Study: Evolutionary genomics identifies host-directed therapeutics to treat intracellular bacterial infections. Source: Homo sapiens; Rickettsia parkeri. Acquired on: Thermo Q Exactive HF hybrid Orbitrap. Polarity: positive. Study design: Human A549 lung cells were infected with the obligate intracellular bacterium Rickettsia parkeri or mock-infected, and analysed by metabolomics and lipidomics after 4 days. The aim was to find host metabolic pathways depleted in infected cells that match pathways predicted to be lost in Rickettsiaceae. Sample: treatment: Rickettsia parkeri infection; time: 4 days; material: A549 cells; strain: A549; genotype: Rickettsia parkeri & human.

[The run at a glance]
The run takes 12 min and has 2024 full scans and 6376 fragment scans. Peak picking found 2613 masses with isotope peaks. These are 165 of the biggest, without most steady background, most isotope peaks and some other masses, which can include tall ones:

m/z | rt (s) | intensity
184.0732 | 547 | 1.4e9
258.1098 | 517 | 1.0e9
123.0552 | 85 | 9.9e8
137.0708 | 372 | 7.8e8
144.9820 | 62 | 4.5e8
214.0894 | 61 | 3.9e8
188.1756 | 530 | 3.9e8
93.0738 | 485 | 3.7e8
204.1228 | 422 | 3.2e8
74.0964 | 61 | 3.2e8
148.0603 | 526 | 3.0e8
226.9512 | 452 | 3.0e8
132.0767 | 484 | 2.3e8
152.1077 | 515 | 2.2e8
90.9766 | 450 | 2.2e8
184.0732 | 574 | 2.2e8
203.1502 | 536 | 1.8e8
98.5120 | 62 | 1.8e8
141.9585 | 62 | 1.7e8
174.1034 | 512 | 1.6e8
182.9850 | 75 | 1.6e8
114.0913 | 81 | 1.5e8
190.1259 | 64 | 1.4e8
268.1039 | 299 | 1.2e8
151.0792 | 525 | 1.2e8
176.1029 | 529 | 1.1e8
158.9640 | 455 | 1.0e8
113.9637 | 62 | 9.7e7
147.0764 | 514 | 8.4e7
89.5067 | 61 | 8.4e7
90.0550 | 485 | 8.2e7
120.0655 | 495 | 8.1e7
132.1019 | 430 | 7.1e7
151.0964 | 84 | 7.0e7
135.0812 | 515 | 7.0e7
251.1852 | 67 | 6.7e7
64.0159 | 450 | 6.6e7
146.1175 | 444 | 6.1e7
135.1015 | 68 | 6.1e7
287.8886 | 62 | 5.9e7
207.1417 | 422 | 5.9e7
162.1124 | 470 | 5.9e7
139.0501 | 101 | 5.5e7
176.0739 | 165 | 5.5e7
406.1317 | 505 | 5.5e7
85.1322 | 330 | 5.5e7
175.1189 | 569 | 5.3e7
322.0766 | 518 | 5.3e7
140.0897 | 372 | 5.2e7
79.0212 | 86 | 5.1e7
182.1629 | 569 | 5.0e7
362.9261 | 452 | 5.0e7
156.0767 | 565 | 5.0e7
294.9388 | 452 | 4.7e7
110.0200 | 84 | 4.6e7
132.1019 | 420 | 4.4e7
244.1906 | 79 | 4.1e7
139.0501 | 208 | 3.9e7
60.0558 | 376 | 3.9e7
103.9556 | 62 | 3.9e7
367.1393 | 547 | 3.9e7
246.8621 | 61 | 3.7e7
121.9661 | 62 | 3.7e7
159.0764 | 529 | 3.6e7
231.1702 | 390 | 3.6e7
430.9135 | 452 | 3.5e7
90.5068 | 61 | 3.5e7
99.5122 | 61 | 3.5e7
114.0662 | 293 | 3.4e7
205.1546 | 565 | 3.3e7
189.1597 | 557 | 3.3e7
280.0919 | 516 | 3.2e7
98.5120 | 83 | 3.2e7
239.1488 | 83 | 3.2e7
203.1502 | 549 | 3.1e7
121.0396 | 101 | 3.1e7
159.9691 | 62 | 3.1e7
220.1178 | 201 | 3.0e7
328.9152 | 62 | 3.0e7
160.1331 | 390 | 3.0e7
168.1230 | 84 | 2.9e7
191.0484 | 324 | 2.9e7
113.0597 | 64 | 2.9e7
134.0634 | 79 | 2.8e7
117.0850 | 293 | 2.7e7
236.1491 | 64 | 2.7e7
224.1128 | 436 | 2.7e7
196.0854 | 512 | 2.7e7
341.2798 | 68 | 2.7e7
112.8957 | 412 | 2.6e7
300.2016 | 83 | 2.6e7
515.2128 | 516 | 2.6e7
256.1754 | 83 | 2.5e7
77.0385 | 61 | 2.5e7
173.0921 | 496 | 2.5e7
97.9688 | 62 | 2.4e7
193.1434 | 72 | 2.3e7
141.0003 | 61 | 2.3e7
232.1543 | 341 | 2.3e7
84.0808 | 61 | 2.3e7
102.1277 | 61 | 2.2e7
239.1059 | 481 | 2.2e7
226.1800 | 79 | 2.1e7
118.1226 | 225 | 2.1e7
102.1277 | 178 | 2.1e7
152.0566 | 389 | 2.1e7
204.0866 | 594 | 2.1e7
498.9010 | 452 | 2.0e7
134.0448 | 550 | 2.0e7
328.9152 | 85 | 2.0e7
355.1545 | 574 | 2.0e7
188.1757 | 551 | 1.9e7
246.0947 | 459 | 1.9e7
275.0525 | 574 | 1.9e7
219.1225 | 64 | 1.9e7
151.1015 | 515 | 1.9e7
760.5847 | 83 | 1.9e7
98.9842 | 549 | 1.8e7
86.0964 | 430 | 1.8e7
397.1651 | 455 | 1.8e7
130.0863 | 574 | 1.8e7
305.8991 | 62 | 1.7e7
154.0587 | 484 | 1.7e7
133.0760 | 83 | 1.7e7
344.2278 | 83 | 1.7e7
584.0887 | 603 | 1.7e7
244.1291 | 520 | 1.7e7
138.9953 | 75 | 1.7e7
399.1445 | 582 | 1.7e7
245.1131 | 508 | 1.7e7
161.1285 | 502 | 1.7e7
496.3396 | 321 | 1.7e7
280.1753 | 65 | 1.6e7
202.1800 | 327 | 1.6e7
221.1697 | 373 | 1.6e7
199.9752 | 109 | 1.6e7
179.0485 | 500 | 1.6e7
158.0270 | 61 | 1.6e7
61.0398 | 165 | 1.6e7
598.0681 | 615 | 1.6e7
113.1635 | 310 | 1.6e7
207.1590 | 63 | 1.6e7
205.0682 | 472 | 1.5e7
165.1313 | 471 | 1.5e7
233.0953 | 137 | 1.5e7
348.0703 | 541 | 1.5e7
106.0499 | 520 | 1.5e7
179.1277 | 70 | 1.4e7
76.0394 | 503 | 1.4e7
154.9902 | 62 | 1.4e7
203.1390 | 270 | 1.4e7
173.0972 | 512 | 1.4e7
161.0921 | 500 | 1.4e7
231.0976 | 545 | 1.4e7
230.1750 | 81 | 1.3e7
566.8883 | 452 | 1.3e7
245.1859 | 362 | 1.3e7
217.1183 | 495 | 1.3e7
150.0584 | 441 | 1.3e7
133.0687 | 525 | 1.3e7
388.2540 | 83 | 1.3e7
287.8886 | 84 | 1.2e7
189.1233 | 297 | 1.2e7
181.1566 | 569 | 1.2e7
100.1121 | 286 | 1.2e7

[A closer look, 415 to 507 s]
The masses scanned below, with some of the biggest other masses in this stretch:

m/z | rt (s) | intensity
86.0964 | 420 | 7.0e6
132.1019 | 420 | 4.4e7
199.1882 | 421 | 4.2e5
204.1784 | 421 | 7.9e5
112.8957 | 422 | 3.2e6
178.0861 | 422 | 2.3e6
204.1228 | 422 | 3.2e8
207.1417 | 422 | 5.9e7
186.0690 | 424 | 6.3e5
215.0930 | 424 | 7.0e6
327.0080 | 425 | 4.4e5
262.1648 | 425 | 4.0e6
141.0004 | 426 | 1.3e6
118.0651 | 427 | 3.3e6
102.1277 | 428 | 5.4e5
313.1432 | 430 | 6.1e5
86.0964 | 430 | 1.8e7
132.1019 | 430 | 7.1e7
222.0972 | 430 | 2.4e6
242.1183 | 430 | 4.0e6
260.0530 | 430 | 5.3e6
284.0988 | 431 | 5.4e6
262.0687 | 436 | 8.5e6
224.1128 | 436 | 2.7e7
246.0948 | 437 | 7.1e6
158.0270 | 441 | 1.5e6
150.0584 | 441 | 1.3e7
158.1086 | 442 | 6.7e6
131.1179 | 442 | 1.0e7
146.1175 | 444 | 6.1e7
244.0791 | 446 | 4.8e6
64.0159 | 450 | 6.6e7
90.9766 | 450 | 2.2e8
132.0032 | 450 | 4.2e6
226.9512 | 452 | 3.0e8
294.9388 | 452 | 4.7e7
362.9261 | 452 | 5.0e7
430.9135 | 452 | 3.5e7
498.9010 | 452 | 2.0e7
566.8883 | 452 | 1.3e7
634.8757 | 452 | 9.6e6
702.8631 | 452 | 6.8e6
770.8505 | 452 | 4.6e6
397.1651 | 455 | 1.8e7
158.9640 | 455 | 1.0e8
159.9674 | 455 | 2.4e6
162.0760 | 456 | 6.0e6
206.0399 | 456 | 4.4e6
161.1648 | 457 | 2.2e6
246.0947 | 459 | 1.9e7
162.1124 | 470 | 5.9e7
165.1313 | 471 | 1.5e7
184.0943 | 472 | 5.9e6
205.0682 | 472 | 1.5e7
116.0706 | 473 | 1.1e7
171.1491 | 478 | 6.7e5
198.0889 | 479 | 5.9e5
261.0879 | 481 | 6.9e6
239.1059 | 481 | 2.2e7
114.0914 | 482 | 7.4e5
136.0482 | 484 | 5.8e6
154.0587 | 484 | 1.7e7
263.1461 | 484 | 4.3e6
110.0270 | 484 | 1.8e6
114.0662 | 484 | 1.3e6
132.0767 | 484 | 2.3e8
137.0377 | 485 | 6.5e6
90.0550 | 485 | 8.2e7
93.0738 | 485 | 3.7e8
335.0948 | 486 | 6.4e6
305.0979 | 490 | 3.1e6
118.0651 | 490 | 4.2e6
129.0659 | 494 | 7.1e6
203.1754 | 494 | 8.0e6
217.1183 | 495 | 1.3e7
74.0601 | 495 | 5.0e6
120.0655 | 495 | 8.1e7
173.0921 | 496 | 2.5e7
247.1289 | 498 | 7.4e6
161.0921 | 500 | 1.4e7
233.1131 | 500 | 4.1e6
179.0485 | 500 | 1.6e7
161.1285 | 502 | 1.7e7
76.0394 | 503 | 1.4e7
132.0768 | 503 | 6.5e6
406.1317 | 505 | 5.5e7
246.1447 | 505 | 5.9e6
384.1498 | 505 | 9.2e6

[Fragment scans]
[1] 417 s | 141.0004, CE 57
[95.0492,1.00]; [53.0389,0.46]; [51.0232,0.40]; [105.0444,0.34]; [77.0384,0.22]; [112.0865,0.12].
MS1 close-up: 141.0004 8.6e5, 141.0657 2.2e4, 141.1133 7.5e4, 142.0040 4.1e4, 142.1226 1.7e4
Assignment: Ion formula C6H5O2S+; adduct and structure open. Much of the strong signal is not assigned to this ion.

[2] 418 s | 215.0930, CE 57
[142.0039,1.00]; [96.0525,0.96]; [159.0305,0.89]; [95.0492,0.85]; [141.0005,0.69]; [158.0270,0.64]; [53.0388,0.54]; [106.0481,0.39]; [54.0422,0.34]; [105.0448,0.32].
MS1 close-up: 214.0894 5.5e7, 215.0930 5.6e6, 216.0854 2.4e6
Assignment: Neutral losses: C4H8 to 159.0305. Small ions: 105.0448 C6H5N2+, 95.0492 C6H7O+, 53.0388 C4H5+.

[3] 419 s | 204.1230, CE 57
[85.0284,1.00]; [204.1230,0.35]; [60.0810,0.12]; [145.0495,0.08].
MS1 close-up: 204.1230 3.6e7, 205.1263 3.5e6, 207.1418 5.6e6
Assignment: Acetylcarnitine, C9H17NO4, [M+H]+, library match (level 2). SMILES [N+](C)(C)(C)CC(CC(=O)[O-])OC(C)=O Shorthand CAR 2:0. No standard was run, so an isomer is possible. Belongs to Lipids and lipid-like molecules / Fatty Acyls.
Assigned peaks: 204.1230 C9H18NO4+ precursor; 145.0495 C6H9O4+ (C3H9N lost); 85.0284 C4H5O2+ acylcarnitine marker; 60.0810 C3H10N+ protonated trimethylamine

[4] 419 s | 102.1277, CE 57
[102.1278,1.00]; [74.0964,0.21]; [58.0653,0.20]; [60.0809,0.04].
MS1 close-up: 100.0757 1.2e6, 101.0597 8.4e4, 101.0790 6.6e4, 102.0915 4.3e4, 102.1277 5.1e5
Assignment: Likely formula C6H15N ([M+H]+, ion C6H16N+). Confidence 0.79. Likely class: Organonitrogen compounds.
Ranked candidates for C6H15N [M+H]+: 0.39 Triethylamine, CCN(CC)CC; 0.24 hexylamine, CCCCCCN; 0.37 something else
Assigned peaks: 102.1278 C6H16N+ precursor; 74.0964 C4H12N+ (C2H4 lost); 60.0809 C3H10N+ (C3H6 lost); 58.0653 C3H8N+ (C3H8 lost)

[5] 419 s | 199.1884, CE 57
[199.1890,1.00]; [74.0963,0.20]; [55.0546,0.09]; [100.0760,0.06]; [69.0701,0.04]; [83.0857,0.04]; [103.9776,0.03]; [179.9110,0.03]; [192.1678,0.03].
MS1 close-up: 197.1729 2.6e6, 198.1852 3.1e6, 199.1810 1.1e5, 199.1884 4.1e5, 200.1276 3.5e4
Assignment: Tentatively Azacyclotridecan-2-one, O=C1CCCCCCCCCCCN1 (C12H23NO, [M+H]+). The selected precursor is its M+1 isotope peak. Confidence 0.61.

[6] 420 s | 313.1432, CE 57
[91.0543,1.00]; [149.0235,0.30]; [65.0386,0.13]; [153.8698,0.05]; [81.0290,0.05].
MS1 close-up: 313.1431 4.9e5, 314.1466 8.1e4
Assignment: Likely Benzyl butyl phthalate, CCCCOC(=O)c1ccccc1C(=O)OCc1ccccc1 or a close isomer (C19H20O4, [M+H]+). Confidence 0.84. Likely class: Benzene and substituted derivatives.
Assigned peaks: 149.0235 C8H5O3+ (C11H16O lost); 91.0543 C7H7+; 65.0386 C5H5+

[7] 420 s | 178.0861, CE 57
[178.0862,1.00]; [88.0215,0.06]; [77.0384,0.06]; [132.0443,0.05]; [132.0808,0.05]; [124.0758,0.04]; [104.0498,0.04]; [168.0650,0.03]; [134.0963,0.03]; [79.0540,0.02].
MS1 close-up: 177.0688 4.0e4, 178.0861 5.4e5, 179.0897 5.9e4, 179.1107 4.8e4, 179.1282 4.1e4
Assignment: Ion formula C10H12NO2+; adduct and structure open. Confidence 0.95.
Assigned peaks: 178.0862 C10H12NO2+ precursor; 134.0963 C9H12N+ (CO2 lost); 132.0808 C9H10N+ (CH2O2 lost); 132.0443 C8H6NO+ (C2H6O lost); 124.0758 C7H10NO+ (C3H2O lost); 104.0498 C7H6N+ (C3H6O2 lost); 79.0540 C6H7+ (C4H5NO2 lost); 77.0384 C6H5+ (C4H7NO2 lost)

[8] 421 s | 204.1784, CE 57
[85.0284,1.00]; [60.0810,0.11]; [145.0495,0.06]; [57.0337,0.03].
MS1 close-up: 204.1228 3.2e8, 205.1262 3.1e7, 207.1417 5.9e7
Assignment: Small ions: 60.0810 C3H10N+. The spectrum may be mixed.

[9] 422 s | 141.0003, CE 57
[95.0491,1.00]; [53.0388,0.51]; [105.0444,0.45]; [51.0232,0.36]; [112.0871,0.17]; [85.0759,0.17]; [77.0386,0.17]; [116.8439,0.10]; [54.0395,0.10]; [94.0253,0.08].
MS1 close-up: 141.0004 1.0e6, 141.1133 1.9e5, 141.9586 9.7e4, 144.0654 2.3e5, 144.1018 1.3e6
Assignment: Ion formula C6H5O2S+; adduct and structure open. Much of the strong signal is not assigned to this ion.

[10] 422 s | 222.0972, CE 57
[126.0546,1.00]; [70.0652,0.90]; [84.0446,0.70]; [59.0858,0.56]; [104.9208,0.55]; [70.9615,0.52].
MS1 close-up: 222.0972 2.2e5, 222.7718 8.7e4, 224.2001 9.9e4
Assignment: Ion formula probably C8H16NO6+. Confidence 0.78.
Ranked candidates for C8H15NO6 [M+H]+: 0.05 N-acetylglucosamine, CC(=O)NC1C(O)OC(CO)C(O)C1O; 0.04 CC(=O)OC1C(CO)OC(O)C(N)C1O; 0.04 NC1C(CO)OC(CC(=O)O)C(O)C1O (in silico); 0.87 something else
Assigned peaks: 126.0546 C6H8NO2+; 84.0446 C4H6NO+ (C4H10O5 lost); 70.0652 C4H8N+ (C4H8O6 lost); 59.0858 C4H11+ (C4H5NO6 lost)

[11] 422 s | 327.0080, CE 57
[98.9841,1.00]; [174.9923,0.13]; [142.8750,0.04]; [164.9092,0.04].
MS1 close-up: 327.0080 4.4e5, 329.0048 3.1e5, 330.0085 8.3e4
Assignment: Ion formula probably C9H19Cl3O4P+. Confidence 0.80.
Ranked candidates for C9H18Cl3O4P [M+H]+: 0.38 Tris(2-chloropropyl) phosphate, CC(Cl)COP(=O)(OCC(C)Cl)OCC(C)Cl; 0.17 Tris(1-chloro-2-propyl)phosphate, CC(CCl)OP(=O)(OC(C)CCl)OC(C)CCl; 0.06 bis(1-chloropropan-2-yl) 2-chloropropyl phosphate, CC(Cl)COP(=O)(OC(C)CCl)OC(C)CCl; 0.04 1-chloropropan-2-yl bis(2-chloropropyl) phosphate, CC(Cl)COP(=O)(OCC(C)Cl)OC(C)CCl; 0.04 Tris(3-chloropropyl) phosphate, O=P(OCCCCl)(OCCCCl)OCCCCl; 0.31 something else

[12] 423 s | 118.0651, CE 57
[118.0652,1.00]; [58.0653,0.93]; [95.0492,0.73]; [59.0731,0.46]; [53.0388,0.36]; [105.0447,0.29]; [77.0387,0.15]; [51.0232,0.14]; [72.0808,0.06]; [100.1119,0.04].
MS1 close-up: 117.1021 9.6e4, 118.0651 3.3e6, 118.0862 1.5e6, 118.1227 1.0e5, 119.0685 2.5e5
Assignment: Ion formula C8H8N+; adduct and structure open.

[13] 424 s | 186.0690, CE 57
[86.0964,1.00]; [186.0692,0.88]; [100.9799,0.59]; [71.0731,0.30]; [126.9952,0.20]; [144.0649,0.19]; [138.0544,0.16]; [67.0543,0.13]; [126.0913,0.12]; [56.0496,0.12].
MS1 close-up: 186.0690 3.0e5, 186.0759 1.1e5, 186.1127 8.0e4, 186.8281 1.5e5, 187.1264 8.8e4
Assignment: Neutral losses: C3H9N to 126.9952. Small ions: 126.0913 C7H12NO+, 86.0964 C5H12N+, 67.0543 C5H7+, 56.0496 C3H6N+. Commonly read as 86.0964 (leucine or isoleucine immonium), though other structures fit.

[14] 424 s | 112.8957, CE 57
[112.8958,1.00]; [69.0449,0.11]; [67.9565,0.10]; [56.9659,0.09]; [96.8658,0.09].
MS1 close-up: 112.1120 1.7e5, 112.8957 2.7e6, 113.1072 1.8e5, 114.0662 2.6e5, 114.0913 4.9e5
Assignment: Reads as inorganic or metal-containing ion. Confidence 0.65.

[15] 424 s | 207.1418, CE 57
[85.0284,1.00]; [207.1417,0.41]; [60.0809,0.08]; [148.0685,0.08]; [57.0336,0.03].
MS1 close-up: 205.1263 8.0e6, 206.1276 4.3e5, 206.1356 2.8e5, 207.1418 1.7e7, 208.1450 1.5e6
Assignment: Formula candidates: C10H23O2S+, score 0.11.

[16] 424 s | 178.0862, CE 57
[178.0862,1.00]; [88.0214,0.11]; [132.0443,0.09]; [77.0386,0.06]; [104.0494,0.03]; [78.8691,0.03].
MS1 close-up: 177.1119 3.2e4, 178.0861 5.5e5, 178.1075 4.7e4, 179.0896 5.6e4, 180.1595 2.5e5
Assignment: Ion formula C10H12NO2+; adduct and structure open. Confidence 0.99.
Assigned peaks: 178.0862 C10H12NO2+ precursor; 132.0443 C8H6NO+ (C2H6O lost); 104.0494 C7H6N+ (C3H6O2 lost); 77.0386 C6H5+ (C4H7NO2 lost)

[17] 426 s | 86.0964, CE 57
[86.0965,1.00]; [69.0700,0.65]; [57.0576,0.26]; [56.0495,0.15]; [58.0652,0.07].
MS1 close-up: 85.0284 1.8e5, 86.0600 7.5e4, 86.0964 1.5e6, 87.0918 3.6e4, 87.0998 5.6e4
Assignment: Likely formula C5H11N ([M+H]+, ion C5H12N+). Confidence 0.82.
Assigned peaks: 86.0965 C5H12N+ precursor; 69.0700 C5H9+ (NH3 lost); 58.0652 C3H8N+ (C2H4 lost); 56.0495 C3H6N+ (C2H6 lost)

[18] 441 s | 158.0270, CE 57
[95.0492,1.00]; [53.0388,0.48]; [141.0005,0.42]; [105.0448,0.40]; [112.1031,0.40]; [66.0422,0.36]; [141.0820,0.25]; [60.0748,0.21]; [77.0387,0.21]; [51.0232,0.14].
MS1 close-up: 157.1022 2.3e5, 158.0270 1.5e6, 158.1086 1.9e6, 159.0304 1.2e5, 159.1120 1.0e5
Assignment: Ion formula C6H8NO2S+; adduct and structure open. Confidence 0.97. Likely class: Benzene and substituted derivatives. This scan alone may not settle the call. The spectrum may be mixed.
Assigned peaks: 141.0005 C6H5O2S+ (NH3 lost); 95.0492 C6H7O+ (HNOS lost); 77.0387 C6H5+ (H3NO2S lost); 53.0388 C4H5+ (C2H3NO2S lost); 51.0232 C4H3+ (C2H5NO2S lost)

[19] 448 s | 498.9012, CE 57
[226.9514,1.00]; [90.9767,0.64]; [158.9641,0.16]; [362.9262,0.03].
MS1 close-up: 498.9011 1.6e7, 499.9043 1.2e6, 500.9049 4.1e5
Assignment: Reads as salt cluster ion. Confidence 0.96.

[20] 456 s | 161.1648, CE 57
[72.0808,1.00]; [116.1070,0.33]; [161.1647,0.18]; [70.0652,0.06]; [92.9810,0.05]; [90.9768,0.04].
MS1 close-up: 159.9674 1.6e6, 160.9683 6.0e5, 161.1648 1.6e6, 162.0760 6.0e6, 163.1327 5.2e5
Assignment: Tentatively 2-[2-(dimethylamino)ethoxy]-N,N-dimethylethanamine, CN(C)CCOCCN(C)C (C8H20N2O, [M+H]+). Confidence 0.66. Likely class: Organonitrogen compounds.
Ranked candidates for C8H20N2O [M+H]+: 0.66 2-[2-(dimethylamino)ethoxy]-N,N-dimethylethanamine, CN(C)CCOCCN(C)C; 0.34 something else
Assigned peaks: 161.1647 C8H21N2O+ precursor; 116.1070 C6H14NO+ (C2H7N lost); 72.0808 C4H10N+ (C4H11NO lost); 70.0652 C4H8N+

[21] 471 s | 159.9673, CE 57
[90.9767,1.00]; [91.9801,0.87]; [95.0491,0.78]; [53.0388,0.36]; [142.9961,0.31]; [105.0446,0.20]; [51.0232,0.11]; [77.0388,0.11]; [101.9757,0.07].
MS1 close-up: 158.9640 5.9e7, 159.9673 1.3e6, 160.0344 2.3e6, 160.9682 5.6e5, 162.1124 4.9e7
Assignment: Unknown. The spectrum may be mixed.

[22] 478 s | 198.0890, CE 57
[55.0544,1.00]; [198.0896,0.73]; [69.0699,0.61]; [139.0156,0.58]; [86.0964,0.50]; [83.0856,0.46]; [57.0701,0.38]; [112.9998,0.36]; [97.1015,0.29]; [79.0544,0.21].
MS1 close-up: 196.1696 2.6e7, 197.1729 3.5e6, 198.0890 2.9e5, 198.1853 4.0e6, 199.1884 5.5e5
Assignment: Ion formula probably C6H17NO4P+. The call may need more than this one scan. Confidence 0.84. The spectrum may be mixed.
Assigned peaks: 198.0896 C6H17NO4P+ precursor; 139.0156 C3H8O4P+ (C3H9N lost); 112.9998 CH6O4P+ (C5H11N lost); 86.0964 C5H12N+ (CH5O4P lost); 83.0856 C6H11+; 79.0544 C6H7+; 69.0699 C5H9+; 57.0701 C4H9+ (C2H8NO4P lost); 55.0544 C4H7+

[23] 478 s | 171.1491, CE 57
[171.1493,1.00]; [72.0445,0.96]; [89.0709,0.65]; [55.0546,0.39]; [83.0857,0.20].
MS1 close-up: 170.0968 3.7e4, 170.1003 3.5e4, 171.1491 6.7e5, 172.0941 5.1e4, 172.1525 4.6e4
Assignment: Likely formula C9H18N2O ([M+H]+, ion C9H19N2O+). Confidence 0.90.
Ranked candidates for C9H18N2O [M+H]+: 0.28 3-Cyclohexyl-1,1-dimethylurea, CN(C)C(=O)NC1CCCCC1; 0.72 something else
Assigned peaks: 171.1493 C9H19N2O+ precursor; 89.0709 C3H9N2O+ (C6H10 lost); 83.0857 C6H11+ (C3H8N2O lost); 72.0445 C3H6NO+ (C6H13N lost); 55.0546 C4H7+ (C5H12N2O lost)

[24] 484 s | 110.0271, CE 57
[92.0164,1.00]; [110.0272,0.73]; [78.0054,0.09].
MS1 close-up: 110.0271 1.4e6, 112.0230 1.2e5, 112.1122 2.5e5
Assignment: Tentatively Hypotaurine, NCCS(=O)O (C2H7NO2S, [M+H]+). This scan alone may not settle the call. Confidence 0.62.
Ranked candidates for C2H7NO2S [M+H]+: 0.62 Hypotaurine, NCCS(=O)O; 0.38 something else
Assigned peaks: 110.0272 C2H8NO2S+ precursor; 92.0164 C2H6NOS+ (H2O lost)

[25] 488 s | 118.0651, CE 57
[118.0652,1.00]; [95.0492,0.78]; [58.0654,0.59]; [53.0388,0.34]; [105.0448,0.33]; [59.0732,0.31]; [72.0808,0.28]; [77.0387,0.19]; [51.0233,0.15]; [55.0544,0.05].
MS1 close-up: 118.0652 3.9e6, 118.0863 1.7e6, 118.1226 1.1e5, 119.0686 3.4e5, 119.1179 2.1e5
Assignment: Ion formula C8H8N+; adduct and structure open.

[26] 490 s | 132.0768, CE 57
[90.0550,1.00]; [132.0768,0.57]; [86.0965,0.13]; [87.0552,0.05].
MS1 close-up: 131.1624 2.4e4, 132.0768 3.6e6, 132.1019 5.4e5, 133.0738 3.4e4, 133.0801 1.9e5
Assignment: Likely Creatine, CN(CC(=O)O)C(=N)N (C4H9N3O2, [M+H]+). Confidence 0.89. Likely class: Carboxylic acids and derivatives.
Ranked candidates for C4H9N3O2 [M+H]+: 0.89 Creatine, CN(CC(=O)O)C(=N)N; 0.11 something else
Assigned peaks: 132.0768 C4H10N3O2+ precursor; 90.0550 C3H8NO2+ (CH2N2 lost); 87.0552 C3H7N2O+ (CH3NO lost)

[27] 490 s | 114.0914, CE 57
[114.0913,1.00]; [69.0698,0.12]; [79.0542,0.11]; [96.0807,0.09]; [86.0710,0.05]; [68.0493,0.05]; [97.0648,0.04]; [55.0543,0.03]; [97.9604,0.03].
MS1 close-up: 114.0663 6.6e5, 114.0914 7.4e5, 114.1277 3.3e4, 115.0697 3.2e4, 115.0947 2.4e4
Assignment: Likely Caprolactam, OC1=NCCCCC1 (C6H11NO, [M+H]+). Confidence 0.70. The spectrum may be mixed.
Ranked candidates for C6H11NO [M+H]+: 0.70 Caprolactam, OC1=NCCCCC1; 0.07 Cyclohexanone oxime, ON=C1CCCCC1; 0.23 something else
Assigned peaks: 114.0913 C6H12NO+ precursor; 97.0648 C6H9O+ (NH3 lost); 96.0807 C6H10N+ (H2O lost); 79.0542 C6H7+ (H2O + NH3 lost); 69.0698 C5H9+ (CH3NO lost); 68.0493 C4H6N+ (C2H6O lost); 55.0543 C4H7+ (C2H5NO lost)

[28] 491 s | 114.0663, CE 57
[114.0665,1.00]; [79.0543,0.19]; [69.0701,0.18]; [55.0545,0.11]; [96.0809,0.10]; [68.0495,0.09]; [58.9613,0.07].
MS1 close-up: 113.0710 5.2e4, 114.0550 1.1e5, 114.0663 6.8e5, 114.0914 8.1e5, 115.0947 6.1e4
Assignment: Likely formula C4H7N3O ([M+H]+, ion C4H8N3O+). The spectrum may be mixed.

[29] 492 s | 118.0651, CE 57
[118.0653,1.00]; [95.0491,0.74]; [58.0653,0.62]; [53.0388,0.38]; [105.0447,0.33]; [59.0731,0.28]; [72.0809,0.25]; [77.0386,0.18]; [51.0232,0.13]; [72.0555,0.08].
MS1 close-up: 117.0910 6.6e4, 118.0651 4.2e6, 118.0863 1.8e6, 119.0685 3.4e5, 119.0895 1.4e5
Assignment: Ion formula C8H8N+; adduct and structure open.

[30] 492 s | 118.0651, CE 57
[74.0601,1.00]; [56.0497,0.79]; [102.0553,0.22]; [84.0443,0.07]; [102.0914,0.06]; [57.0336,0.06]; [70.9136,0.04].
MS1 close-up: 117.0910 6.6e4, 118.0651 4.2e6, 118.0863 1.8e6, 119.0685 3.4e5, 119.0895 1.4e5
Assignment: Ion formula C8H8N+; adduct and structure open. This scan alone may not settle the call. Much of the strong signal is not assigned to this ion.

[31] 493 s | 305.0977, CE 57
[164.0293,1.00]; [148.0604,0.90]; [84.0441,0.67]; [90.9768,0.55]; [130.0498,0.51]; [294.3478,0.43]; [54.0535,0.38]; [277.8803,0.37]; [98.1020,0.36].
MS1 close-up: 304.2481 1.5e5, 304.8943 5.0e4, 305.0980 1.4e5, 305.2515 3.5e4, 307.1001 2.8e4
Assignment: Likely formula C11H16N2O8 ([M+H]+, ion C11H17N2O8+). Much of the strong signal is not assigned to this ion.

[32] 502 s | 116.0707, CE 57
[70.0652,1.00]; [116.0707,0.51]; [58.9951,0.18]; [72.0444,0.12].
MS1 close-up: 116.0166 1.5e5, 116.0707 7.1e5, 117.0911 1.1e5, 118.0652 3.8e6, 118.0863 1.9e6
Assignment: Likely formula C5H9NO2 ([M+H]+, ion C5H10NO2+). Confidence 0.82. Likely class: Carboxylic acids and derivatives.
Ranked candidates for C5H9NO2 [M+H]+: 0.32 Proline, O=C(O)C1CCCN1; 0.68 something else
Assigned peaks: 116.0707 C5H10NO2+ precursor; 72.0444 C3H6NO+ (C2H4O lost); 70.0652 C4H8N+ (CH2O2 lost)

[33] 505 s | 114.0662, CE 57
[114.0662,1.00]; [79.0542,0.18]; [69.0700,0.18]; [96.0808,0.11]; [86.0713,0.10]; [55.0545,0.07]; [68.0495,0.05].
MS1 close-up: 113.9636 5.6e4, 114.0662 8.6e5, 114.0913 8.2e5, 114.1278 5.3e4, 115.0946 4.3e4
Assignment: Ion formula C4H8N3O+; adduct and structure open. This scan alone may not settle the call. The spectrum may be mixed.

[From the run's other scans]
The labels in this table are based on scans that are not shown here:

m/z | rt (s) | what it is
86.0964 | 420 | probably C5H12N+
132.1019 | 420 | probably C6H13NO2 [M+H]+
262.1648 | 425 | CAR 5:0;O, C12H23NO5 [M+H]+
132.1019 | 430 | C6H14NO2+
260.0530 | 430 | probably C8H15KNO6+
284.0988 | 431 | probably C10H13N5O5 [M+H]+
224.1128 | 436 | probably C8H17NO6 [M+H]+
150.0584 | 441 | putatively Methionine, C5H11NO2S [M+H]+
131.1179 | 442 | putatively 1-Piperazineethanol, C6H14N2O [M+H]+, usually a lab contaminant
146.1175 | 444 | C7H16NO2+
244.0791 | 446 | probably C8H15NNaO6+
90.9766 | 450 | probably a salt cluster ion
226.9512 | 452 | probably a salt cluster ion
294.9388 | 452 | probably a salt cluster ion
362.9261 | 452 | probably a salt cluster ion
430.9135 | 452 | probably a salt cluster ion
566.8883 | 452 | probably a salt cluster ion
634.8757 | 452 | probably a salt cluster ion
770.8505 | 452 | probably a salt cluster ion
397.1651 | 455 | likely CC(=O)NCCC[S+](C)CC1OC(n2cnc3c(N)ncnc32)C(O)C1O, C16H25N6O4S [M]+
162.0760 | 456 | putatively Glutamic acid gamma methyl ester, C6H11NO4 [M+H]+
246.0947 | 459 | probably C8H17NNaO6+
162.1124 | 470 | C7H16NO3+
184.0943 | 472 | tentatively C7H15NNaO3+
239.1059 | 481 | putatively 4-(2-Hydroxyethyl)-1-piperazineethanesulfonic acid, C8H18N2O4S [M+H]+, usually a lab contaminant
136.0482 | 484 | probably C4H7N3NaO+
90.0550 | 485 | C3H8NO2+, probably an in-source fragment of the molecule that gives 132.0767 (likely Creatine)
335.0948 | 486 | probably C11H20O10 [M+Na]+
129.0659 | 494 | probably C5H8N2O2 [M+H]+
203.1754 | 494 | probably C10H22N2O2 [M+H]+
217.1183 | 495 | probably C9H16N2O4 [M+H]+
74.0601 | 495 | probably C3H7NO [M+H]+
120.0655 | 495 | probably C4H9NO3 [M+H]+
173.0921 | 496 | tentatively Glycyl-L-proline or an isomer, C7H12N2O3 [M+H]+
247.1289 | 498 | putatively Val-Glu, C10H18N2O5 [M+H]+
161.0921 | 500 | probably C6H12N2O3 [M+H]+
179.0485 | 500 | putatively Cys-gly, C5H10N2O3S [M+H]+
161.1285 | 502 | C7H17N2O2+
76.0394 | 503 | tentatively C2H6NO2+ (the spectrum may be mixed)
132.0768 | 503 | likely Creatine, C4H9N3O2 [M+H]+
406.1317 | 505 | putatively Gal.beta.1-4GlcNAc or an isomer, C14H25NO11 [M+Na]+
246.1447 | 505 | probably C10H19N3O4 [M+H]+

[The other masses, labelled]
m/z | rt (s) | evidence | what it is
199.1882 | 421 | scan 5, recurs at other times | perhaps an isotope peak of C12H24NO+ (perhaps background, or a peak's tail)
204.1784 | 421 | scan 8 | unknown
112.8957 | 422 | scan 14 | probably an inorganic or metal-containing ion
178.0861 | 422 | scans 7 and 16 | C10H12NO2+
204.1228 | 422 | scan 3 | putatively Acetylcarnitine, C9H17NO4 [M+H]+
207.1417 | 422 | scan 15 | unknown
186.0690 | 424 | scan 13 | unknown
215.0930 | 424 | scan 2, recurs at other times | unknown (perhaps background, or a peak's tail)
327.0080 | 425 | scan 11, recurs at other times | tentatively C9H19Cl3O4P+ (perhaps background, or a peak's tail)
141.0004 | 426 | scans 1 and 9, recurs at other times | probably C6H5O2S+ (the spectrum may be mixed) (perhaps background, or a peak's tail)
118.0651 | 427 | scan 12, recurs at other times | probably C8H8N+ (perhaps background, or a peak's tail)
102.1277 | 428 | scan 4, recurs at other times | probably C6H15N [M+H]+ (perhaps background, or a peak's tail)
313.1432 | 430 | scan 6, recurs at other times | likely Benzyl butyl phthalate or an isomer, C19H20O4 [M+H]+, usually a lab contaminant (perhaps background, or a peak's tail)
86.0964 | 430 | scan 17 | probably C5H11N [M+H]+
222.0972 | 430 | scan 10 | tentatively C8H16NO6+
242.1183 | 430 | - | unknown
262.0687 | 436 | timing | probably [M+K]+ of the molecule that gives 224.1128 (C8H17NO6)
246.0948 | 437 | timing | probably [M+Na]+ of the molecule that gives 224.1128 (C8H17NO6)
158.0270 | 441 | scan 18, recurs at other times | probably C6H8NO2S+ (the spectrum may be mixed) (perhaps background, or a peak's tail)
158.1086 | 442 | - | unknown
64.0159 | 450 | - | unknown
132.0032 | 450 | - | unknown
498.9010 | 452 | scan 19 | probably a salt cluster ion
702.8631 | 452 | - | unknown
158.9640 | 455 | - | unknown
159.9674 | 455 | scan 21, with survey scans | probably an isotope peak of 158.9640
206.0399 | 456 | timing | probably [M+2Na-H]+ of the molecule that gives 162.0760 (putatively Glutamic acid gamma methyl ester)
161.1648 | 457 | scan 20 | tentatively 2-[2-(dimethylamino)ethoxy]-N,N-dimethylethanamine, C8H20N2O [M+H]+, usually a lab contaminant
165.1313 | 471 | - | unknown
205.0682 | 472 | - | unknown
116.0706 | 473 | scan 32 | probably C5H9NO2 [M+H]+
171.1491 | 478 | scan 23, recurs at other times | probably C9H18N2O [M+H]+ (perhaps background, or a peak's tail)
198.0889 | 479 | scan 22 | tentatively C6H17NO4P+ (the spectrum may be mixed)
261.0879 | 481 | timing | probably [M+Na]+ of the molecule that gives 239.1059 (C8H18N2O4S), usually a lab contaminant
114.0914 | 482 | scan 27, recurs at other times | likely Caprolactam, C6H11NO [M+H]+ (the spectrum may be mixed), usually a lab contaminant (perhaps background, or a peak's tail)
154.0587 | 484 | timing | probably [M+Na]+ of the molecule that gives 132.0767 (likely Creatine)
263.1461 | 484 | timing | probably [2M+H]+ of the molecule that gives 132.0767 (likely Creatine)
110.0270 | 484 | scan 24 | tentatively Hypotaurine, C2H7NO2S [M+H]+
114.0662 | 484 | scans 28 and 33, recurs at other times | probably C4H7N3O [M+H]+ (the spectrum may be mixed) (perhaps background, or a peak's tail)
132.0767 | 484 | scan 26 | likely Creatine, C4H9N3O2 [M+H]+
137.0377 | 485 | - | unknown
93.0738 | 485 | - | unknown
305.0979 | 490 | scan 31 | probably C11H16N2O8 [M+H]+ (the spectrum may be mixed)
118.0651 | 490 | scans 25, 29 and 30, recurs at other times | probably C8H8N+ (perhaps background, or a peak's tail)
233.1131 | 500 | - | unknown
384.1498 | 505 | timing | probably [M+H]+ of the molecule that gives 406.1317 (putatively Gal.beta.1-4GlcNAc or an isomer)

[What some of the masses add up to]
- At 436 s, 3 masses probably come from one molecule, C8H17NO6: 224.1128 [M+H]+, 246.0948 [M+Na]+ and 262.0687 [M+K]+.
- At 456 s, 2 masses probably come from one molecule, putatively Glutamic acid gamma methyl ester (C6H11NO4): 162.0760 [M+H]+ and 206.0399 [M+2Na-H]+.
- At 481 s, 2 masses probably come from one molecule, putatively 4-(2-Hydroxyethyl)-1-piperazineethanesulfonic acid (C8H18N2O4S), usually a lab contaminant: 239.1059 [M+H]+ and 261.0879 [M+Na]+.
- At 484 s, 4 masses probably come from one molecule, likely Creatine (C4H9N3O2): 132.0767 [M+H]+, 154.0587 [M+Na]+, 263.1461 [2M+H]+ and 90.0550 fragment.
- At 505 s, 2 masses probably come from one molecule, putatively Gal.beta.1-4GlcNAc or an isomer (C14H25NO11): 406.1317 [M+Na]+ and 384.1498 [M+H]+.